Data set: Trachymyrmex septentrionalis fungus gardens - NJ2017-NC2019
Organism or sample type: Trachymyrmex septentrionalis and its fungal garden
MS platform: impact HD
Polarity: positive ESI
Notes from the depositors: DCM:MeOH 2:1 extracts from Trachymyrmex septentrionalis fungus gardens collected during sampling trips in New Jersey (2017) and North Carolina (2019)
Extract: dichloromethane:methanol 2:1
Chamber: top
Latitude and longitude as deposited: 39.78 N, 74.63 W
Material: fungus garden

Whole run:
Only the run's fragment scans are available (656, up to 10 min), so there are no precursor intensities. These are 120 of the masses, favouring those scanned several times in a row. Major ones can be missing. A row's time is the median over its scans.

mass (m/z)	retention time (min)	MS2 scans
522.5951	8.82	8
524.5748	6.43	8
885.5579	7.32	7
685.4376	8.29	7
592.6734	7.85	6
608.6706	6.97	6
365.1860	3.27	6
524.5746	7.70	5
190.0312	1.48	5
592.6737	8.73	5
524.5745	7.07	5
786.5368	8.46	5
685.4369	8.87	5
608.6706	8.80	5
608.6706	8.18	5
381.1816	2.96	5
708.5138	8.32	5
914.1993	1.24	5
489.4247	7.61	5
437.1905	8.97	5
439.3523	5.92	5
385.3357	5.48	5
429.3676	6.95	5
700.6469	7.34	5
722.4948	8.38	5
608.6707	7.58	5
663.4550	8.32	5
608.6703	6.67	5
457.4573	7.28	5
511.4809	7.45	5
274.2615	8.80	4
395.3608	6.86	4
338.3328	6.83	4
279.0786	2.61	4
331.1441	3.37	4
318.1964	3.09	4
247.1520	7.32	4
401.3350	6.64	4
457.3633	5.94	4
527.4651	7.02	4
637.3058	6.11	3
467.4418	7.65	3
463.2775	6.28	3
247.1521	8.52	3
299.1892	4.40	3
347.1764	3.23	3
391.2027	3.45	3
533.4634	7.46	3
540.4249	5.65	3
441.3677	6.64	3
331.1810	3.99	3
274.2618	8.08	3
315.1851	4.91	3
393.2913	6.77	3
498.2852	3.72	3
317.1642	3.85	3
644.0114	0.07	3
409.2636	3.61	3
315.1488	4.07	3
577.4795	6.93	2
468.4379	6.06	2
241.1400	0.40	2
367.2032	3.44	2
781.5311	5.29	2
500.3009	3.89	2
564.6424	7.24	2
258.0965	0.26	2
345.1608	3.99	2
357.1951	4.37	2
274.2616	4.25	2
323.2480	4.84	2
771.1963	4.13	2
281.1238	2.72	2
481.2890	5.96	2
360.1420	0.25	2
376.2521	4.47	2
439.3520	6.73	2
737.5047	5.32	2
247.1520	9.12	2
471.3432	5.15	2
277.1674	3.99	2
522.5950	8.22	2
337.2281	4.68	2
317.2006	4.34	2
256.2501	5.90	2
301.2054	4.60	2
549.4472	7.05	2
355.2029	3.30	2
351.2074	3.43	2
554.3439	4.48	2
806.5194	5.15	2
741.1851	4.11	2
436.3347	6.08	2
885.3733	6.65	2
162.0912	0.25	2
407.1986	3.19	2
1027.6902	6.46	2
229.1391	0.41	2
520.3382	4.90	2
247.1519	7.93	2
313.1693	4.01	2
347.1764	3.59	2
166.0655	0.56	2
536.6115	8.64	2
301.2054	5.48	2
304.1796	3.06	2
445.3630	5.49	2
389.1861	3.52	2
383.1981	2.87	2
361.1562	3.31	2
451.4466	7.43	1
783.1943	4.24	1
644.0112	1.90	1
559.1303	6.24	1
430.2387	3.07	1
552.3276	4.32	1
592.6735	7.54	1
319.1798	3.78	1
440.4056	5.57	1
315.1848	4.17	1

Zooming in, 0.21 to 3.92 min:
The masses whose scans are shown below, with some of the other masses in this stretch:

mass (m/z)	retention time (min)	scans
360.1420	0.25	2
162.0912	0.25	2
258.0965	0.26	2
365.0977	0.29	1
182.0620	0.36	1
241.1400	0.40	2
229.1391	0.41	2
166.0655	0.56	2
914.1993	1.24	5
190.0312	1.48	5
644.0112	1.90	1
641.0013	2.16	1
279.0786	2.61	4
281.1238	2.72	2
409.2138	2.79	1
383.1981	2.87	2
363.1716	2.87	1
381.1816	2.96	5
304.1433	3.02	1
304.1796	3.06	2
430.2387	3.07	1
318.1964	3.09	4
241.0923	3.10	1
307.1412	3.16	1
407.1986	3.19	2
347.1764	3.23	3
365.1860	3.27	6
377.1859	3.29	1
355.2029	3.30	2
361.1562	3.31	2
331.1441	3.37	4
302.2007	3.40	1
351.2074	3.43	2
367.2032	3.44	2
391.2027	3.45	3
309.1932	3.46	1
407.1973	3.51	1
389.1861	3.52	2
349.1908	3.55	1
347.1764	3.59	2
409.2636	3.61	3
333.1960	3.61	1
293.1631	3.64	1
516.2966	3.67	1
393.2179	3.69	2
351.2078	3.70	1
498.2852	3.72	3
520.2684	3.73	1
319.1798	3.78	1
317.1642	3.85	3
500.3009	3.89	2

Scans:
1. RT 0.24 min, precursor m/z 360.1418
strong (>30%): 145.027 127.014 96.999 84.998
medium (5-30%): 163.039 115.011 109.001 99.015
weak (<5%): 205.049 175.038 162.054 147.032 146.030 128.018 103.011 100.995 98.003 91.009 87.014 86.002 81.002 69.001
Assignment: Candidate ion formulas, none certain: C15H26N3O3S2+ 0.10.

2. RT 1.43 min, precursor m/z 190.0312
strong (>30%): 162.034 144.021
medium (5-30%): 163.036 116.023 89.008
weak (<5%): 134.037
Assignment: Probably not a sample metabolite as such: calcium adduct ion, CaC6H13NOCl+.

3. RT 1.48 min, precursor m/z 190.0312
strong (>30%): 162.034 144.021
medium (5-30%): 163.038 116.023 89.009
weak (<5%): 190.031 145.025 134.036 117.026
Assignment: Probably not a sample metabolite as such: calcium adduct ion, CaC6H13NOCl+.

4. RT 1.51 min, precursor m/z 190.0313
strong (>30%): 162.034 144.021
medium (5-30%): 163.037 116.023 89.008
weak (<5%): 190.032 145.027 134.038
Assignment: Probably not a sample metabolite as such: calcium adduct ion, CaC6H13NOCl+.

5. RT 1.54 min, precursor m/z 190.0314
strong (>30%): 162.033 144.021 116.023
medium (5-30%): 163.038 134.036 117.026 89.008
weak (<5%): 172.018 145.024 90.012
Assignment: Probably not a sample metabolite as such: calcium adduct ion, CaC6H13NOCl+.

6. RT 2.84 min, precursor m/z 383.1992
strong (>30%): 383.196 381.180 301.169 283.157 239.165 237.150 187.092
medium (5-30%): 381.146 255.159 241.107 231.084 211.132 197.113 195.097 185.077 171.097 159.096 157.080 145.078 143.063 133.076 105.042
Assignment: Tentative composition C22H27N2O4+.

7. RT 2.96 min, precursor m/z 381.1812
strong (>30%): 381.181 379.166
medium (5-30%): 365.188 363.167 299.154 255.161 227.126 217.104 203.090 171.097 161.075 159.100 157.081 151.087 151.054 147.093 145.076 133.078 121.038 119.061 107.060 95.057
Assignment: Tentative composition C22H25N2O4+.

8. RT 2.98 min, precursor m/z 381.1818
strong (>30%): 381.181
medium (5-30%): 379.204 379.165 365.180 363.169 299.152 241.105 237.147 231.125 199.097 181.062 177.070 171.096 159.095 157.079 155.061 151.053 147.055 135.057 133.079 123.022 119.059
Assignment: Likely formula C22H24N2O4 ([M+H]+, ion C22H25N2O4+).

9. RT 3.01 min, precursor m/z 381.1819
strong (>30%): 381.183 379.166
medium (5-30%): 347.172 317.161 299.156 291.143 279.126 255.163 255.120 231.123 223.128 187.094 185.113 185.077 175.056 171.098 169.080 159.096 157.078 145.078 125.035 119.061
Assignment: Peaks explained: 125.035 C5H5N2O2+, 119.061 C7H7N2+. Likely formula C22H24N2O4 ([M+H]+, ion C22H25N2O4+).

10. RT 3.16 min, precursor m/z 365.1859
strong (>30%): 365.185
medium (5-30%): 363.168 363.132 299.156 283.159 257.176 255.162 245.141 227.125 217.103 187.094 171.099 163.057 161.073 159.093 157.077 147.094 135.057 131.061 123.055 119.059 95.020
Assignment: Tentative composition C22H25N2O3+. A better scan would help confirm this.

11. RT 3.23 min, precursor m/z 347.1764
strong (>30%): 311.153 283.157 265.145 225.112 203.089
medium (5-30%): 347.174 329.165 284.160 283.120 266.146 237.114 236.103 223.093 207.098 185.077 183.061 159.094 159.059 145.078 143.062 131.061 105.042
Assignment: Neutral losses: H2O to 329.165. Tentative composition C22H23N2O2+. This ion alone may not settle the call.

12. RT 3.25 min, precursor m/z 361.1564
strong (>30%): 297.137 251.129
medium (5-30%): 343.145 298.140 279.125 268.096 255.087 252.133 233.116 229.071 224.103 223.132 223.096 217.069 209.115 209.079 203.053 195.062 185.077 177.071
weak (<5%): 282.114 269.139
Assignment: Likely formula C19H21FN2O4 ([M+H]+, ion C19H22FN2O4+). A better scan would help confirm this.
Ranked candidates for C19H21FN2O4 [M+H]+: nadifloxacin, CC1CCc2c(N3CCC(O)CC3)c(F)cc3c(=O)c(C(=O)O)cn1c23 (25%); CC1C(=O)Cc2c(N3CCC(O)CC3)c(F)cc3c2N1C=CC3C(=O)O (5%); something else (70%)

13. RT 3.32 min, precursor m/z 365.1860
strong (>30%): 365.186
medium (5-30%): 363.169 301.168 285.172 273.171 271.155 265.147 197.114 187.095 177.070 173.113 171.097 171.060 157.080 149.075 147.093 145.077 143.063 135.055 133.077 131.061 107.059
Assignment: Tentative composition C22H25N2O3+. A better scan would help confirm this.

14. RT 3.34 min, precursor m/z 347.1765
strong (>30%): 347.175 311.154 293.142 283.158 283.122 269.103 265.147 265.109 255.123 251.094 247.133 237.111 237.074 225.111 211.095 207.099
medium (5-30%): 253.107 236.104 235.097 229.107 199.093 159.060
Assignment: Neutral losses: 2 H2O to 311.154. Tentative composition C22H23N2O2+. This ion alone may not settle the call. Much of the strong signal is not assigned to this ion.

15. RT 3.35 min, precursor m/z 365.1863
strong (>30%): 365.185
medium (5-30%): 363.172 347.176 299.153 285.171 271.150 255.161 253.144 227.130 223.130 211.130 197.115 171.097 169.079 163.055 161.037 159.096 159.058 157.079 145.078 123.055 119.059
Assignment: Neutral losses: H2O to 347.176. Peaks explained: 347.176 C22H23N2O2+, 163.055 C13H7+, 123.055 C6H7N2O+. Tentative composition C22H25N2O3+.

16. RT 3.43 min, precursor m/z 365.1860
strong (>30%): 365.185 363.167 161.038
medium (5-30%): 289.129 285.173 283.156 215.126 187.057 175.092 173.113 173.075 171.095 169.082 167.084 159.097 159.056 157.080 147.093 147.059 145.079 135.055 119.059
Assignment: Tentative composition C22H25N2O3+. A better scan would help confirm this.

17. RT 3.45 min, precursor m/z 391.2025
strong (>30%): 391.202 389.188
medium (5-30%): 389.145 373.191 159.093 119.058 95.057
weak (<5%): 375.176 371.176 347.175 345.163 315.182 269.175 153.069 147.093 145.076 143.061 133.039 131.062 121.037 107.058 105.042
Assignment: Neutral losses: H2O to 373.191. Likely formula C24H26N2O3 ([M+H]+, ion C24H27N2O3+).

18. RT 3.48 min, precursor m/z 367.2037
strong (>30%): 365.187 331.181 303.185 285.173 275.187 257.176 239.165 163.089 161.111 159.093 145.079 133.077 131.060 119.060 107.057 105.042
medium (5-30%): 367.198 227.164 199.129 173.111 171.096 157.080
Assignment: Neutral losses: 2 H2O to 331.181. Tentative composition C22H27N2O3+.

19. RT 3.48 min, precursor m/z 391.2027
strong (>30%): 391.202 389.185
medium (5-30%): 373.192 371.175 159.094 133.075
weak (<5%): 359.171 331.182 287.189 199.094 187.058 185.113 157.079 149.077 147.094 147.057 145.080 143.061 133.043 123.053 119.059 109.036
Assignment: Fragment formulas: 373.192 C24H25N2O2+, 133.075 C8H9N2+. Tentative composition C24H27N2O3+.

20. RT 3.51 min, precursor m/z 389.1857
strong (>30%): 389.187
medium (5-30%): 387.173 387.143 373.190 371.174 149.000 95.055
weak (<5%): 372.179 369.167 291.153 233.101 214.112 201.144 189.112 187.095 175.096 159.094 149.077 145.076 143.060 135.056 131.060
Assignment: Neutral losses: H2O to 371.174. Low-mass fragments fit 145.076 C9H9N2+, 143.060 C9H7N2+, 131.060 C8H7N2+.

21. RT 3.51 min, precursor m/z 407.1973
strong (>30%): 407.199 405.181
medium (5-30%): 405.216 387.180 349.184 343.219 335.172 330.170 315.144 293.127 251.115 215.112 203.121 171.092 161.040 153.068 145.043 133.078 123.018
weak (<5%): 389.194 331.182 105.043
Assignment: Tentative composition C24H27N2O4+. This ion alone may not settle the call.

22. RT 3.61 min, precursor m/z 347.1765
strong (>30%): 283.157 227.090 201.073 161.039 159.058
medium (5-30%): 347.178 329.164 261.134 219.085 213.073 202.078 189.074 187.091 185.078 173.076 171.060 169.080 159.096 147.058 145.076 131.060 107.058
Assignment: Tentative composition C22H23N2O2+. This ion alone may not settle the call. Much of the strong signal is not assigned to this ion.

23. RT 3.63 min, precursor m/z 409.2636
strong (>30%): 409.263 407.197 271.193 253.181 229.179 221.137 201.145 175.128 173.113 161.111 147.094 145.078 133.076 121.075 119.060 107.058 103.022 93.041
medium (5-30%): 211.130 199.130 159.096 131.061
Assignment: Low-mass fragments fit 133.076 C8H9N2+, 119.060 C7H7N2+.

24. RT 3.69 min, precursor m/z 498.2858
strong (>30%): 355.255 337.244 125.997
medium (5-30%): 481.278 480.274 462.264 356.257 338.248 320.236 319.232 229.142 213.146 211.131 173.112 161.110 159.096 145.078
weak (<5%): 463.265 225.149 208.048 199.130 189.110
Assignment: Neutral losses: H2O to 480.274, 2 H2O to 462.264.

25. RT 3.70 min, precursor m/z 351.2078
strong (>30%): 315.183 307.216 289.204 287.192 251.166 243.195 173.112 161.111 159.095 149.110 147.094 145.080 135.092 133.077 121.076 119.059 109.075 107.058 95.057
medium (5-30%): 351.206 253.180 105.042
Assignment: Neutral losses: CO2 to 307.216, CH2O2 + H2O to 287.192. Low-mass fragments fit 135.092 C8H11N2+, 121.076 C7H9N2+.

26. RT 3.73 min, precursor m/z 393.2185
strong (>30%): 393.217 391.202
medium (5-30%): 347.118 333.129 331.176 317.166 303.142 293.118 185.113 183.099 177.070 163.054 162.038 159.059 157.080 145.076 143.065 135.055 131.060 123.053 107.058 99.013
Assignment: Tentative composition C24H29N2O3+. A better scan would help confirm this.

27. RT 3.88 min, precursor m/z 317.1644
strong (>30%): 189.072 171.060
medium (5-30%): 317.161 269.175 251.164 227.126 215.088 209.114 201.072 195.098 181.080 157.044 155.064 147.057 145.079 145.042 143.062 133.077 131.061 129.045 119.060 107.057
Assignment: Low-mass fragments fit 131.061 C8H7N2+, 129.045 C8H5N2+.

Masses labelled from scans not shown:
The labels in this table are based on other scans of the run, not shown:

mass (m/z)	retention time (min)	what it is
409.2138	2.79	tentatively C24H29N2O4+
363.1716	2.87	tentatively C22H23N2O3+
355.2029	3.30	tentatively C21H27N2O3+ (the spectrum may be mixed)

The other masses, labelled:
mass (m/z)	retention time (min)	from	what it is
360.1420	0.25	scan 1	unassigned
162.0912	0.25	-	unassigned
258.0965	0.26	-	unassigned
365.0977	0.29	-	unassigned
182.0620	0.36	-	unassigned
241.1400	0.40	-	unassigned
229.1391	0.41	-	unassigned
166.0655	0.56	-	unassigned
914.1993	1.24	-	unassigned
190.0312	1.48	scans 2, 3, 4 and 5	probably a calcium adduct ion
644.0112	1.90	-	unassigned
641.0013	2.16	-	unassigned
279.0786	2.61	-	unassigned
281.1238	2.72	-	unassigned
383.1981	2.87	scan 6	tentatively C22H27N2O4+
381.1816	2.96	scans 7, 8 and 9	probably C22H24N2O4 [M+H]+
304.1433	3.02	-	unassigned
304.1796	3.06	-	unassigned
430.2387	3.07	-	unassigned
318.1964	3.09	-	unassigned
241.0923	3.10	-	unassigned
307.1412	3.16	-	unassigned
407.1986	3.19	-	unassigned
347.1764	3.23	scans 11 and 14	tentatively C22H23N2O2+
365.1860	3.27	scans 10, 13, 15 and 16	tentatively C22H25N2O3+
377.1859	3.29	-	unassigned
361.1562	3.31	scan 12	probably C19H21FN2O4 [M+H]+
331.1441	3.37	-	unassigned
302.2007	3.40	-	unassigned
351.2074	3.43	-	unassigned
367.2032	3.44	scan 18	tentatively C22H27N2O3+
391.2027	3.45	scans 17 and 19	probably C24H26N2O3 [M+H]+
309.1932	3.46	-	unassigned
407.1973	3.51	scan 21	tentatively C24H27N2O4+
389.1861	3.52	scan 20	unassigned
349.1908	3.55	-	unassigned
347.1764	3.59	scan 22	tentatively C22H23N2O2+ (the spectrum may be mixed)
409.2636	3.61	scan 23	unassigned
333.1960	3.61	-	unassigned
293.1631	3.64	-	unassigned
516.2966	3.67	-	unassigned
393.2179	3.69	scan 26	tentatively C24H29N2O3+
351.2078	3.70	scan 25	unassigned
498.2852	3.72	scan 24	unassigned
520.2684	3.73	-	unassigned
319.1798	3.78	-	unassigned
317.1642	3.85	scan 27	unassigned
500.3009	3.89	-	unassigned